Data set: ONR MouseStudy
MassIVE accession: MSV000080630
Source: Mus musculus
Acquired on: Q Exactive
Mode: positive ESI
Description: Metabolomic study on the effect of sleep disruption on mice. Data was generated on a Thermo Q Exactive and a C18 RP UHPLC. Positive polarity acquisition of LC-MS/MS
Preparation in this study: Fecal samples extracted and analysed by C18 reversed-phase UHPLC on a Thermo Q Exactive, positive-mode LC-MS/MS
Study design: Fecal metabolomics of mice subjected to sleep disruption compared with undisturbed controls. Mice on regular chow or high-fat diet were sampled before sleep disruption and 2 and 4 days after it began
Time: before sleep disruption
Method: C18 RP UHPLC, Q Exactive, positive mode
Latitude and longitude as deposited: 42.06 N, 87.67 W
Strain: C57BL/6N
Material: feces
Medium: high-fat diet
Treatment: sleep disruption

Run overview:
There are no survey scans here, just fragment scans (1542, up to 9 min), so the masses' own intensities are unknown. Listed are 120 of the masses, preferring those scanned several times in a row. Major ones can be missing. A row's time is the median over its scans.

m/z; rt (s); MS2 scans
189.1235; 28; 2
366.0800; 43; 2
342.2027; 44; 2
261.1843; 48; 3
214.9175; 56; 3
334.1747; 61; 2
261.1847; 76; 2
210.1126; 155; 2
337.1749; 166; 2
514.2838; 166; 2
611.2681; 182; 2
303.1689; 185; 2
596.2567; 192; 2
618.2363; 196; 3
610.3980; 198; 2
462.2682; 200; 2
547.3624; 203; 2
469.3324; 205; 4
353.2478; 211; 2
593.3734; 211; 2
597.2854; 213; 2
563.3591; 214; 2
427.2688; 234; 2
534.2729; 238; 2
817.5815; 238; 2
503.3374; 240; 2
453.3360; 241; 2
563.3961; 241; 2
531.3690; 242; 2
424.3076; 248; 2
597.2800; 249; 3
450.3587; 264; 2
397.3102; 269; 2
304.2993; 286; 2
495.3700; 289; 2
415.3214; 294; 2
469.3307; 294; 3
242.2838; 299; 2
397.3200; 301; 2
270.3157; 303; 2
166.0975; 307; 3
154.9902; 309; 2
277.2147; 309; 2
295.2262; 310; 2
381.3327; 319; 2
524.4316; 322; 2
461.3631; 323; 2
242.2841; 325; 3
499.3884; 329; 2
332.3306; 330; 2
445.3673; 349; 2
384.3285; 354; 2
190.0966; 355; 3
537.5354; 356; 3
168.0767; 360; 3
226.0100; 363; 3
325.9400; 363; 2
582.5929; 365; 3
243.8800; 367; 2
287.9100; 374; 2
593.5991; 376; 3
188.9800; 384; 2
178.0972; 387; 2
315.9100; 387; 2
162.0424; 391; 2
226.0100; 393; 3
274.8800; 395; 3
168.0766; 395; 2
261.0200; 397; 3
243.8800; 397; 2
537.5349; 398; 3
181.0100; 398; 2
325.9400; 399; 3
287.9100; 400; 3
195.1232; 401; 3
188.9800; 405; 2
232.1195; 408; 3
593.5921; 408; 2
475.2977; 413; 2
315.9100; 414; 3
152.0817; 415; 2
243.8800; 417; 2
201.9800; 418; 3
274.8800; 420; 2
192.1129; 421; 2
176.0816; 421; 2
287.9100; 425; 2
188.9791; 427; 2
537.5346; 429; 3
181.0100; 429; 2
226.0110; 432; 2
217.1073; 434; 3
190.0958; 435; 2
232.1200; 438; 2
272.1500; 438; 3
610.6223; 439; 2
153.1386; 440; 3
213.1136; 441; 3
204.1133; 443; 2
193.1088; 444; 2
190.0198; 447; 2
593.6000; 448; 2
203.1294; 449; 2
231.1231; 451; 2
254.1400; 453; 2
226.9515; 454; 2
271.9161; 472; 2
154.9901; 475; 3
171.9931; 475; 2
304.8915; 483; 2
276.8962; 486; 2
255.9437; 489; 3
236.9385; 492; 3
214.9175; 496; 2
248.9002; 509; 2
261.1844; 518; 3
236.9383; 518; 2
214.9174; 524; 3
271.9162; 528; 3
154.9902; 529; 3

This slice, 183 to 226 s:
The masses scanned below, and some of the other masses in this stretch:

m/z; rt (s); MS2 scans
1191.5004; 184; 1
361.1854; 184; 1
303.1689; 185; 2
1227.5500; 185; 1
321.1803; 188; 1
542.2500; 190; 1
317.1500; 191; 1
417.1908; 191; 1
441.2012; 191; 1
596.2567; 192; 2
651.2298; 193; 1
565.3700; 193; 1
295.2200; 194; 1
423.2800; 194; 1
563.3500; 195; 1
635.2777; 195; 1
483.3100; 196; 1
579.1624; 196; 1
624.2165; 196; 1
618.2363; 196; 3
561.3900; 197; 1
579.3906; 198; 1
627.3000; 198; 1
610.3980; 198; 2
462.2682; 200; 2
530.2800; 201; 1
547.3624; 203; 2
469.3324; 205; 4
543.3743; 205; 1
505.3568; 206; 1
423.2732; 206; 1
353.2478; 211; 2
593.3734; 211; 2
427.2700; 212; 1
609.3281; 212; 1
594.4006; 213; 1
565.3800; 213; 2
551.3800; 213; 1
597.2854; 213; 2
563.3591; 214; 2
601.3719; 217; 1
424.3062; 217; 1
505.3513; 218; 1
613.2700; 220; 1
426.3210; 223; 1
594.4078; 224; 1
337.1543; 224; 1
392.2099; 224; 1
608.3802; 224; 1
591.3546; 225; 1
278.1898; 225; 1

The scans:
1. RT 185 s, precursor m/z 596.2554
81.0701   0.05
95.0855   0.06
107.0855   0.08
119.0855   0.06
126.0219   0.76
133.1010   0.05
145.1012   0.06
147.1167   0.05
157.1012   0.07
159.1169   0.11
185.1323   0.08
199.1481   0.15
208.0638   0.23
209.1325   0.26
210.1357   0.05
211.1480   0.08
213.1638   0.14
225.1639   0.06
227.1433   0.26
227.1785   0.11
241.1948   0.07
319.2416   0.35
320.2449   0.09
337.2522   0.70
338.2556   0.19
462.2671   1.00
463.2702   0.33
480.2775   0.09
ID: [M+H]+ of C26H45NO10S2; a weak lead is 3-Sulfocholyltaurine, CC(CCC(=O)NCCS(=O)(=O)O)C1CCC2C3C(O)CC4CC(OS(=O)(=O)O)CCC4(C)C3CC(O)C12C or something close to it. Estimated probability 0.52. Likely class: Steroids and steroid derivatives.
Chance of each structure for C26H45NO10S2 [M+H]+:
- 3-Sulfocholyltaurine, CC(CCC(=O)NCCS(=O)(=O)O)C1CCC2C3C(O)CC4CC(OS(=O)(=O)O)CCC4(C)C3CC(O)C12C 0.40
- CC(CCC(=O)NCCS(=O)(=O)O)C1CCC2C3C(OS(=O)(=O)O)CC4CC(O)CCC4(C)C3CC(O)C12C 0.13
- CC(CCC(=O)NCCS(=O)(=O)O)C1CCC2C3C(OS(=O)(=O)O)C(O)C4CC(O)CCC4(C)C3CCC12C 0.06
- something else 0.41
Peak formulas, by exact mass:
- m/z 81.0701 C6H9+
- m/z 95.0855 C7H11+
- m/z 107.0855 C8H11+
- m/z 119.0855 C9H11+
- m/z 126.0219 C2H8NO3S+
- m/z 133.1010 C10H13+
- m/z 145.1012 C11H13+
- m/z 147.1167 C11H15+
- m/z 157.1012 C12H13+
- m/z 159.1169 C12H15+
- m/z 185.1323 C14H17+
- m/z 199.1481 C15H19+
- m/z 208.0638 C7H14NO4S+
- m/z 209.1325 C16H17+
- m/z 211.1480 C16H19+
- m/z 213.1638 C16H21+
- m/z 225.1639 C17H21+
- m/z 227.1433 C16H19O+
- m/z 227.1785 C17H23+
- m/z 241.1948 C18H25+
- m/z 319.2416 C24H31+
- m/z 337.2522 C24H33O+
- m/z 462.2671 C22H40NO9+
- m/z 480.2775 C22H42NO10+

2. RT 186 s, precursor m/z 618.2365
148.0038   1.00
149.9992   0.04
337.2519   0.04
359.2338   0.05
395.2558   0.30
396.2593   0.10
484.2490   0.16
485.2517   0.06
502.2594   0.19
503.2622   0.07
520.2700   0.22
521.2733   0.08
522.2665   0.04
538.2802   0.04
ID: Elutes with scan 1, and the two masses fit one molecule, C26H45NO10S2, as [M+H]+ there and [M+Na]+ here. [M+Na]+ of C26H45NO10S2; a weak lead is 3-Sulfocholyltaurine, CC(CCC(=O)NCCS(=O)(=O)O)C1CCC2C3C(O)CC4CC(OS(=O)(=O)O)CCC4(C)C3CC(O)C12C or something close to it. Estimated probability 0.52.
Chance of each structure for C26H45NO10S2 [M+Na]+:
- 3-Sulfocholyltaurine, CC(CCC(=O)NCCS(=O)(=O)O)C1CCC2C3C(O)CC4CC(OS(=O)(=O)O)CCC4(C)C3CC(O)C12C 0.14
- CC(CCC(=O)NCCS(=O)(=O)O)C1CCC2C3C(OS(=O)(=O)O)CC4CC(O)CCC4(C)C3CC(O)C12C 0.09
- CC(CCC(=O)NCCS(=O)(=O)O)C1CCC2C3C(OS(=O)(=O)O)C(O)C4CC(O)CCC4(C)C3CCC12C 0.07
- something else 0.70
Peak formulas, by exact mass:
- m/z 149.9992 C5H5NNaOS+
- m/z 520.2700 C26H43NNaO6S+
- m/z 538.2802 C26H45NNaO7S+

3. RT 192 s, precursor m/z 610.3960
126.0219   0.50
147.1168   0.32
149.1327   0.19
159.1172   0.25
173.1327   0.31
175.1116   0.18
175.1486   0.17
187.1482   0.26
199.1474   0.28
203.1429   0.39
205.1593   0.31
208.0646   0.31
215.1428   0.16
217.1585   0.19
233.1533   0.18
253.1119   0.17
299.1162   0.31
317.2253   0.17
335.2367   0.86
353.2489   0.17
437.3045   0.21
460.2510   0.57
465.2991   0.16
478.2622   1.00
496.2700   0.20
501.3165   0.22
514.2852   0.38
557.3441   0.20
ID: Low-mass fragments fit 173.1327 C13H17+, 159.1172 C12H15+, 149.1327 C11H17+, 147.1168 C11H15+. Formula: undetermined. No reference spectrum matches.

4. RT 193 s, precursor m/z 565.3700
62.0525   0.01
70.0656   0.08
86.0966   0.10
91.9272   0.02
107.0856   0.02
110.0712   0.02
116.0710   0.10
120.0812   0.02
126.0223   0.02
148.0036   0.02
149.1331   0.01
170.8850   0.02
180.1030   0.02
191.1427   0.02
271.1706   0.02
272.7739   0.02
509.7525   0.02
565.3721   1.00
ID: Low-mass fragments fit 149.1331 C11H17+, 120.0812 C8H10N+, 116.0710 C5H10NO2+, 107.0856 C8H11+, 86.0966 C5H12N+, 70.0656 C4H8N+. Often a marker: 86.0966 (leucine or isoleucine immonium), 70.0656 (proline immonium); isomers are possible. Ranked ion formulas (unconfirmed): C27H53N2O10+, score 0.20. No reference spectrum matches.

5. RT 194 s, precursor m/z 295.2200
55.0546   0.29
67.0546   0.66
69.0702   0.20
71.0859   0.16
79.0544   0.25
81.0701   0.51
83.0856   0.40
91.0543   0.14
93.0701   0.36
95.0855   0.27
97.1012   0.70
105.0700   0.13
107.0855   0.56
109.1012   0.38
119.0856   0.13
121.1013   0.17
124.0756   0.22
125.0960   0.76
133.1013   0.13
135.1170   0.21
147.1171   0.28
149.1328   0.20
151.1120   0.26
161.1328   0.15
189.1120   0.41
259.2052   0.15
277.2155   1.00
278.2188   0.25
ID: Low-mass fragments fit 161.1328 C12H17+, 149.1328 C11H17+, 147.1171 C11H15+, 135.1170 C10H15+, 133.1013 C10H13+, 121.1013 C9H13+, 119.0856 C9H11+, 109.1012 C8H13+, 107.0855 C8H11+, 105.0700 C8H9+, 97.1012 C7H13+, 95.0855 C7H11+, 93.0701 C7H9+, 91.0543 C7H7+, 83.0856 C6H11+, 81.0701 C6H9+, 79.0544 C6H7+, 71.0859 C5H11+, 69.0702 C5H9+, 67.0546 C5H7+, 55.0546 C4H7+. Formula: undetermined. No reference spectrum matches.

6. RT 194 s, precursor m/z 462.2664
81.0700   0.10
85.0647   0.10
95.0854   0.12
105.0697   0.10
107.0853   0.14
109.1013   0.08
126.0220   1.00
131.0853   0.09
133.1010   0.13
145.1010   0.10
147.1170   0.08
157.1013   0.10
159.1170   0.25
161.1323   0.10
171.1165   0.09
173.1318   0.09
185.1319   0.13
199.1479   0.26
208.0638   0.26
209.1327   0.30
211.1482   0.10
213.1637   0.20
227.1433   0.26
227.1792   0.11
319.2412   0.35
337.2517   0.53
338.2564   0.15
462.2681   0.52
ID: Ion formula probably C26H40NO4S+. Possibly formed in the source. Estimated probability 0.64.
Peak formulas, by exact mass:
- m/z 81.0700 C6H9+
- m/z 85.0647 C5H9O+
- m/z 95.0854 C7H11+
- m/z 105.0697 C8H9+
- m/z 107.0853 C8H11+
- m/z 109.1013 C8H13+
- m/z 126.0220 C2H8NO3S+
- m/z 131.0853 C10H11+
- m/z 133.1010 C10H13+
- m/z 145.1010 C11H13+
- m/z 147.1170 C11H15+
- m/z 157.1013 C12H13+
- m/z 159.1170 C12H15+
- m/z 161.1323 C12H17+
- m/z 171.1165 C13H15+
- m/z 173.1318 C13H17+
- m/z 185.1319 C14H17+
- m/z 199.1479 C15H19+
- m/z 208.0638 C7H14NO4S+
- m/z 209.1327 C16H17+
- m/z 211.1482 C16H19+
- m/z 213.1637 C16H21+
- m/z 227.1433 C16H19O+
- m/z 227.1792 C17H23+
- m/z 319.2412 C24H31+
- m/z 337.2517 C24H33O+
- m/z 462.2681 C26H40NO4S+ (precursor)

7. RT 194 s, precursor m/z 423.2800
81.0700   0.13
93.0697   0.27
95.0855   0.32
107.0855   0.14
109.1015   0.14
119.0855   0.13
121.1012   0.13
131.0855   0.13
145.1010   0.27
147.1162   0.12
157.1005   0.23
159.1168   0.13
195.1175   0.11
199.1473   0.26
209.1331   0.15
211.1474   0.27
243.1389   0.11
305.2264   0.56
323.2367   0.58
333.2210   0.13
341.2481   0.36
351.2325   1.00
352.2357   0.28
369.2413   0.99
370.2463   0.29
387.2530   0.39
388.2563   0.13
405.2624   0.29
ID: Low-mass fragments fit 159.1168 C12H15+, 157.1005 C12H13+, 147.1162 C11H15+, 145.1010 C11H13+, 131.0855 C10H11+, 121.1012 C9H13+, 119.0855 C9H11+, 109.1015 C8H13+, 107.0855 C8H11+, 95.0855 C7H11+, 93.0697 C7H9+, 81.0700 C6H9+. Formula: undetermined. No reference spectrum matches.

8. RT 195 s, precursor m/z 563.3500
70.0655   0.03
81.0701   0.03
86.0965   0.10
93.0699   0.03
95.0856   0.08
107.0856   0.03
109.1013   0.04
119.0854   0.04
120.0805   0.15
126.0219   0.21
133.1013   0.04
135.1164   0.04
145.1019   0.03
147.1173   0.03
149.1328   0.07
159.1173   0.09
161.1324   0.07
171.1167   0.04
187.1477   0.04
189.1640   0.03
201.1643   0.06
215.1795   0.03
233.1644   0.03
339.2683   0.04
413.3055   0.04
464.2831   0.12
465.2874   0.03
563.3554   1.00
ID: Low-mass fragments fit 171.1167 C13H15+, 161.1324 C12H17+, 159.1173 C12H15+, 149.1328 C11H17+, 147.1173 C11H15+, 145.1019 C11H13+, 135.1164 C10H15+, 133.1013 C10H13+, 120.0805 C8H10N+, 119.0854 C9H11+, 109.1013 C8H13+, 107.0856 C8H11+, 95.0856 C7H11+, 93.0699 C7H9+, 86.0965 C5H12N+, 81.0701 C6H9+, 70.0655 C4H8N+. Often a marker: 120.0805 (phenylalanine immonium), 86.0965 (leucine or isoleucine immonium); isomers are possible. Formula: undetermined. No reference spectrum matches.

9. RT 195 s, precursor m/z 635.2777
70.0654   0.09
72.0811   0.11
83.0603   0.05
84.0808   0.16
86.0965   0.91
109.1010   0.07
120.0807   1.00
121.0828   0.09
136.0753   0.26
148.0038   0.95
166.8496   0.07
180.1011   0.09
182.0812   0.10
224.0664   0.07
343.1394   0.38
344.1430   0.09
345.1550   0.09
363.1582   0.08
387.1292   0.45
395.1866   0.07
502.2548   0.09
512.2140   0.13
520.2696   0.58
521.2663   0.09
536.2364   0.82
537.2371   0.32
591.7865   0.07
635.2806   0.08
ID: Low-mass fragments fit 120.0807 C8H10N+, 109.1010 C8H13+, 86.0965 C5H12N+, 84.0808 C5H10N+, 83.0603 C4H7N2+, 72.0811 C4H10N+, 70.0654 C4H8N+. Often a marker: 120.0807 (phenylalanine immonium), 86.0965 (leucine or isoleucine immonium), 84.0808 (lysine or pipecolate immonium); isomers are possible. Formula: undetermined. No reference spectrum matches.

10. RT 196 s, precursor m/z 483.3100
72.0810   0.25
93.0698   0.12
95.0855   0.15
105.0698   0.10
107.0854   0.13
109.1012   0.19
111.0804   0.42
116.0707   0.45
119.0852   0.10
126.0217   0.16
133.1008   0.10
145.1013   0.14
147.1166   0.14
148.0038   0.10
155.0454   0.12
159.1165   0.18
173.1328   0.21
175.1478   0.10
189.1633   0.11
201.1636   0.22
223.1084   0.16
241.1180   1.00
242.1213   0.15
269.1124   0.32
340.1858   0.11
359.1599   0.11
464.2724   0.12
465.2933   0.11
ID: Low-mass fragments fit 173.1328 C13H17+, 159.1165 C12H15+, 147.1166 C11H15+, 145.1013 C11H13+, 133.1008 C10H13+, 119.0852 C9H11+, 116.0707 C5H10NO2+, 109.1012 C8H13+, 107.0854 C8H11+, 105.0698 C8H9+, 95.0855 C7H11+, 93.0698 C7H9+, 72.0810 C4H10N+. Formula: undetermined. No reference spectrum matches.

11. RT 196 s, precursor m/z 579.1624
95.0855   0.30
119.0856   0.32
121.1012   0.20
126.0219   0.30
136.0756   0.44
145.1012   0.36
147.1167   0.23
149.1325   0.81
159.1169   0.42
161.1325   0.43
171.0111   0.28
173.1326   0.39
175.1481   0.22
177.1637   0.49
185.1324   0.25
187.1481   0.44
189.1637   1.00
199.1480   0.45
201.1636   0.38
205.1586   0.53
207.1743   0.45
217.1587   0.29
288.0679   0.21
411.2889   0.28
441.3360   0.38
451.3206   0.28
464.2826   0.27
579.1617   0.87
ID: Low-mass fragments fit 173.1326 C13H17+, 161.1325 C12H17+, 159.1169 C12H15+, 149.1325 C11H17+, 147.1167 C11H15+, 145.1012 C11H13+, 121.1012 C9H13+, 119.0856 C9H11+, 95.0855 C7H11+. Formula: undetermined. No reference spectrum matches.

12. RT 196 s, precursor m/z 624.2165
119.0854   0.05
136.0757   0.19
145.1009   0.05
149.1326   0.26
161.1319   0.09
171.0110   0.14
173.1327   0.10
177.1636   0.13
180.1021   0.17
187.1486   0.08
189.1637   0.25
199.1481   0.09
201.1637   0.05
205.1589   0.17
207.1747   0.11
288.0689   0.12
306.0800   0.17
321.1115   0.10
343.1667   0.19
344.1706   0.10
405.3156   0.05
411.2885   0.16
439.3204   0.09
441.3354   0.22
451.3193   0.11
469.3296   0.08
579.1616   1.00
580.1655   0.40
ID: Mass differences fit C2H7N to 579.1616. Low-mass fragments fit 173.1327 C13H17+, 161.1319 C12H17+, 149.1326 C11H17+. Formula: undetermined. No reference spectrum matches.

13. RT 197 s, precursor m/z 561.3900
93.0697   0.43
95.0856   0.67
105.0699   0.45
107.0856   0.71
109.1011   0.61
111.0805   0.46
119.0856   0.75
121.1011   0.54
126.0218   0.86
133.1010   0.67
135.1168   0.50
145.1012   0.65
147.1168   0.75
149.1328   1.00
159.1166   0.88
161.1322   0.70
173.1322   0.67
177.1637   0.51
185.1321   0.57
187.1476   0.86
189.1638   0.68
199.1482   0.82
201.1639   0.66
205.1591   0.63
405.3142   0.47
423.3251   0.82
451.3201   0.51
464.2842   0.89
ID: Low-mass fragments fit 173.1322 C13H17+, 161.1322 C12H17+, 159.1166 C12H15+, 149.1328 C11H17+, 147.1168 C11H15+, 145.1012 C11H13+, 135.1168 C10H15+, 133.1010 C10H13+, 121.1011 C9H13+, 119.0856 C9H11+, 109.1011 C8H13+, 107.0856 C8H11+, 105.0699 C8H9+, 95.0856 C7H11+, 93.0697 C7H9+. Formula: undetermined. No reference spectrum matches.

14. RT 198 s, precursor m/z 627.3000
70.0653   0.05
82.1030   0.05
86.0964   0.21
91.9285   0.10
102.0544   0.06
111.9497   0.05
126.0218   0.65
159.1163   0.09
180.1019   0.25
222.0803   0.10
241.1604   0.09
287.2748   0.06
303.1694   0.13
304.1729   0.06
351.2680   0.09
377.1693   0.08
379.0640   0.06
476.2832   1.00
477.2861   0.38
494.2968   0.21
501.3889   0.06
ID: Ion C27H51N2O10S2+, likely [M+NH4]+ of C27H47NO10S2; structure open. Estimated probability 0.90.
Peak formulas, by exact mass:
- m/z 70.0653 C4H8N+
- m/z 86.0964 C5H12N+
- m/z 102.0544 C4H8NO2+
- m/z 126.0218 C2H8NO3S+
- m/z 159.1163 C12H15+
- m/z 180.1019 C10H14NO2+
- m/z 222.0803 C8H16NO4S+
- m/z 241.1604 C14H25OS+
- m/z 303.1694 C17H23N2O3+

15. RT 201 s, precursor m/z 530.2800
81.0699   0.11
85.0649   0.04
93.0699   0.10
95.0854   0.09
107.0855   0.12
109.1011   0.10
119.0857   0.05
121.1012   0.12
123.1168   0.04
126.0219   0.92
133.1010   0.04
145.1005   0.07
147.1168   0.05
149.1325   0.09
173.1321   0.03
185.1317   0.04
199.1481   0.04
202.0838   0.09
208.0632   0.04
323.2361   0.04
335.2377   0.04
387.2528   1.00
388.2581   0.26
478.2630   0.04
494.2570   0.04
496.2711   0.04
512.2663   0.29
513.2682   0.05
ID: Ion formula probably C26H44NO8S+. Estimated probability 0.88.
Peak formulas, by exact mass:
- m/z 81.0699 C6H9+
- m/z 93.0699 C7H9+
- m/z 95.0854 C7H11+
- m/z 107.0855 C8H11+
- m/z 109.1011 C8H13+
- m/z 119.0857 C9H11+
- m/z 121.1012 C9H13+
- m/z 126.0219 C2H8NO3S+
- m/z 133.1010 C10H13+
- m/z 145.1005 C11H13+
- m/z 147.1168 C11H15+
- m/z 149.1325 C11H17+
- m/z 185.1317 C14H17+
- m/z 199.1481 C15H19+
- m/z 323.2361 C23H31O+
- m/z 335.2377 C24H31O+
- m/z 387.2528 C24H35O4+
- m/z 512.2663 C26H42NO7S+

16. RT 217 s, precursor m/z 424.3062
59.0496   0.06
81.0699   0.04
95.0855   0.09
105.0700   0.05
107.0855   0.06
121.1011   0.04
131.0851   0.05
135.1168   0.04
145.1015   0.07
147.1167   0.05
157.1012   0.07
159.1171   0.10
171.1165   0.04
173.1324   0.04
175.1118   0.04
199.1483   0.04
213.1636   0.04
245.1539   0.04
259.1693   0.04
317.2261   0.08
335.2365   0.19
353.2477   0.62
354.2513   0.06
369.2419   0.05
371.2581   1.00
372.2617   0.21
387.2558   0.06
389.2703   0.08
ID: Ion formula C24H42NO5+; adduct and structure open. Estimated probability 1.00. Likely class: Steroids and steroid derivatives. Possibly formed in the source.
Peak formulas, by exact mass:
- m/z 59.0496 C3H7O+
- m/z 81.0699 C6H9+
- m/z 95.0855 C7H11+
- m/z 105.0700 C8H9+
- m/z 107.0855 C8H11+
- m/z 121.1011 C9H13+
- m/z 131.0851 C10H11+
- m/z 135.1168 C10H15+
- m/z 145.1015 C11H13+
- m/z 147.1167 C11H15+
- m/z 157.1012 C12H13+
- m/z 159.1171 C12H15+
- m/z 171.1165 C13H15+
- m/z 173.1324 C13H17+
- m/z 175.1118 C12H15O+
- m/z 199.1483 C15H19+
- m/z 335.2365 C24H31O+
- m/z 353.2477 C24H33O2+
- m/z 371.2581 C24H35O3+
- m/z 389.2703 C24H37O4+

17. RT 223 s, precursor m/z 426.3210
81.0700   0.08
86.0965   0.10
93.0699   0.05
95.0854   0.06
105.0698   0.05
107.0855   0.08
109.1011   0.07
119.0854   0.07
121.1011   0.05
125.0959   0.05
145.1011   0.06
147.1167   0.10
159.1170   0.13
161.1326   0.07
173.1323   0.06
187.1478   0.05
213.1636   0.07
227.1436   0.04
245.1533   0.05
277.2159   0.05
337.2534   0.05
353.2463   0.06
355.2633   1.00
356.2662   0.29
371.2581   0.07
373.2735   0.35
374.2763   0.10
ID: Ion formula C24H44NO5+; adduct and structure open. Estimated probability 1.00.
Peak formulas, by exact mass:
- m/z 81.0700 C6H9+
- m/z 93.0699 C7H9+
- m/z 95.0854 C7H11+
- m/z 105.0698 C8H9+
- m/z 107.0855 C8H11+
- m/z 109.1011 C8H13+
- m/z 119.0854 C9H11+
- m/z 121.1011 C9H13+
- m/z 125.0959 C8H13O+
- m/z 145.1011 C11H13+
- m/z 147.1167 C11H15+
- m/z 159.1170 C12H15+
- m/z 161.1326 C12H17+
- m/z 173.1323 C13H17+
- m/z 187.1478 C14H19+
- m/z 213.1636 C16H21+
- m/z 227.1436 C16H19O+
- m/z 277.2159 C18H29O2+
- m/z 337.2534 C24H33O+
- m/z 355.2633 C24H35O2+
- m/z 373.2735 C24H37O3+

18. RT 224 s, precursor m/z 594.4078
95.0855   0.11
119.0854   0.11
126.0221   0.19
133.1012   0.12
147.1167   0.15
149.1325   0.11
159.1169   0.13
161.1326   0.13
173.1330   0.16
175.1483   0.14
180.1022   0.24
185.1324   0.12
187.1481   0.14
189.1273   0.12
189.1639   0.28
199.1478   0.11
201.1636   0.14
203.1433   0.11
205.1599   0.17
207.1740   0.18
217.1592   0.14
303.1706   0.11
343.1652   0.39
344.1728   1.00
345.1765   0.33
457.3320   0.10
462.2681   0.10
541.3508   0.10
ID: Low-mass fragments fit 173.1330 C13H17+, 161.1326 C12H17+, 159.1169 C12H15+, 149.1325 C11H17+, 147.1167 C11H15+, 133.1012 C10H13+, 119.0854 C9H11+, 95.0855 C7H11+. Formula: undetermined. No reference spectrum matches.

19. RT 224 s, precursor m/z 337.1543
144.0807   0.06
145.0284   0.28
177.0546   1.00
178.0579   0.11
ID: [M+H]+ of C20H20N2O3, probably COc1cc(C=CC(=O)NCCc2c[nH]c3ccccc23)ccc1O. Estimated probability 0.76.
Chance of each structure for C20H20N2O3 [M+H]+:
- COc1cc(C=CC(=O)NCCc2c[nH]c3ccccc23)ccc1O 0.76
- something else 0.24
Peak formulas, by exact mass:
- m/z 144.0807 C10H10N+ (*CCc1c[nH]c2ccccc12)
- m/z 145.0284 C9H5O2+
- m/z 177.0546 C10H9O3+ feruloyl acylium

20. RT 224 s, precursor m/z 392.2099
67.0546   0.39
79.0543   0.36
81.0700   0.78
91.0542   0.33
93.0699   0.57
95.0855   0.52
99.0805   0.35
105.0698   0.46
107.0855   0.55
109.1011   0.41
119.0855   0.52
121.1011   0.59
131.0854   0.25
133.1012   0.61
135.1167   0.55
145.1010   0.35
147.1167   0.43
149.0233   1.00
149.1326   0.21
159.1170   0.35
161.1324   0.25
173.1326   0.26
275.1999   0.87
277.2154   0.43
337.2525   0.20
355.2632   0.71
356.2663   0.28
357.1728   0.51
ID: Ion C18H34NO6S+, likely [M+NH4]+ of C18H30O6S; structure open. Estimated probability 0.72.
Peak formulas, by exact mass:
- m/z 67.0546 C5H7+
- m/z 79.0543 C6H7+
- m/z 81.0700 C6H9+
- m/z 91.0542 C7H7+
- m/z 93.0699 C7H9+
- m/z 95.0855 C7H11+
- m/z 99.0805 C6H11O+
- m/z 105.0698 C8H9+
- m/z 107.0855 C8H11+
- m/z 109.1011 C8H13+
- m/z 119.0855 C9H11+
- m/z 121.1011 C9H13+
- m/z 131.0854 C10H11+
- m/z 133.1012 C10H13+
- m/z 135.1167 C10H15+
- m/z 145.1010 C11H13+
- m/z 147.1167 C11H15+
- m/z 149.0233 C8H5O3+
- m/z 149.1326 C11H17+
- m/z 159.1170 C12H15+
- m/z 161.1324 C12H17+
- m/z 173.1326 C13H17+
- m/z 357.1728 C18H29O5S+

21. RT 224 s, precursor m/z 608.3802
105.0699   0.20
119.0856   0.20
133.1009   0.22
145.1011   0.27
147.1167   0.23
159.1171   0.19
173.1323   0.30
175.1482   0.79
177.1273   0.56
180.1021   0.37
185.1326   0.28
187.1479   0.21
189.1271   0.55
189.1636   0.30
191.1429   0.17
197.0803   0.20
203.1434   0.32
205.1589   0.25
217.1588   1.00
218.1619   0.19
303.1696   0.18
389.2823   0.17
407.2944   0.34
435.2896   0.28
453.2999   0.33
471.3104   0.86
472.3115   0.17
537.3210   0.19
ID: Low-mass fragments fit 173.1323 C13H17+, 159.1171 C12H15+, 147.1167 C11H15+, 145.1011 C11H13+, 133.1009 C10H13+, 119.0856 C9H11+, 105.0699 C8H9+. Formula: undetermined. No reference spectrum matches.

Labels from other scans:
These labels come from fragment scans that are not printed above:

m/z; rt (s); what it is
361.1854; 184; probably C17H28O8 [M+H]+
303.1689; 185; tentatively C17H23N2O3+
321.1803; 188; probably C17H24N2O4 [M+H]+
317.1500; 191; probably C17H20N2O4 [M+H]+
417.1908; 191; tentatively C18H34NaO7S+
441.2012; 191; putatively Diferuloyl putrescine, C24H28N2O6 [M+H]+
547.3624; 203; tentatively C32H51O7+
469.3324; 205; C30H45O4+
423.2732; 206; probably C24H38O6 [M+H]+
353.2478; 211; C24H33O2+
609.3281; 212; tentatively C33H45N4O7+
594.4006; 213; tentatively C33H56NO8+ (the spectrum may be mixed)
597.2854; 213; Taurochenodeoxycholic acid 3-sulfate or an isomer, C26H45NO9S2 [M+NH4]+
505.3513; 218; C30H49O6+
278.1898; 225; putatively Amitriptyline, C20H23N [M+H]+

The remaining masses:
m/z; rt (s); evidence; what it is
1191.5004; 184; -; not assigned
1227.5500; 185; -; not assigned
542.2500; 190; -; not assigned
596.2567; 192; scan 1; tentatively 3-Sulfocholyltaurine or an isomer, C26H45NO10S2 [M+H]+
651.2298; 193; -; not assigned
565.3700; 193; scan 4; not assigned
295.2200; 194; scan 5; not assigned
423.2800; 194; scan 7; not assigned
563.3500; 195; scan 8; not assigned
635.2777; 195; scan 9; not assigned
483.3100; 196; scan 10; not assigned
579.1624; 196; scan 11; not assigned
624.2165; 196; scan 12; not assigned
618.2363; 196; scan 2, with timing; probably [M+Na]+ of the molecule that gives 596.2567 (tentatively 3-Sulfocholyltaurine or an isomer)
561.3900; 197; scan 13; not assigned
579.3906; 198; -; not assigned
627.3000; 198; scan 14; probably C27H47NO10S2 [M+NH4]+
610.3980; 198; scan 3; not assigned
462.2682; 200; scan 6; tentatively C26H40NO4S+
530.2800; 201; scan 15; tentatively C26H44NO8S+
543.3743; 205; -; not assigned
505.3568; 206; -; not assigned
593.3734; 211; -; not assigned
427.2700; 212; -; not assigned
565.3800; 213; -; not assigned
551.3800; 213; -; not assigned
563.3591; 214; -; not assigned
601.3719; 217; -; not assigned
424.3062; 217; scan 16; C24H42NO5+
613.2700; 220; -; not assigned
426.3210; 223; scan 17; C24H44NO5+
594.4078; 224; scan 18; not assigned
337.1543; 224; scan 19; likely COc1cc(C=CC(=O)NCCc2c[nH]c3ccccc23)ccc1O, C20H20N2O3 [M+H]+
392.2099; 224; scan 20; probably C18H30O6S [M+NH4]+
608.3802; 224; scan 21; not assigned
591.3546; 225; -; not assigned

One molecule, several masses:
- At 192 s, 2 masses probably come from one molecule, tentatively 3-Sulfocholyltaurine or an isomer (C26H45NO10S2): 596.2567 [M+H]+ and 618.2363 [M+Na]+.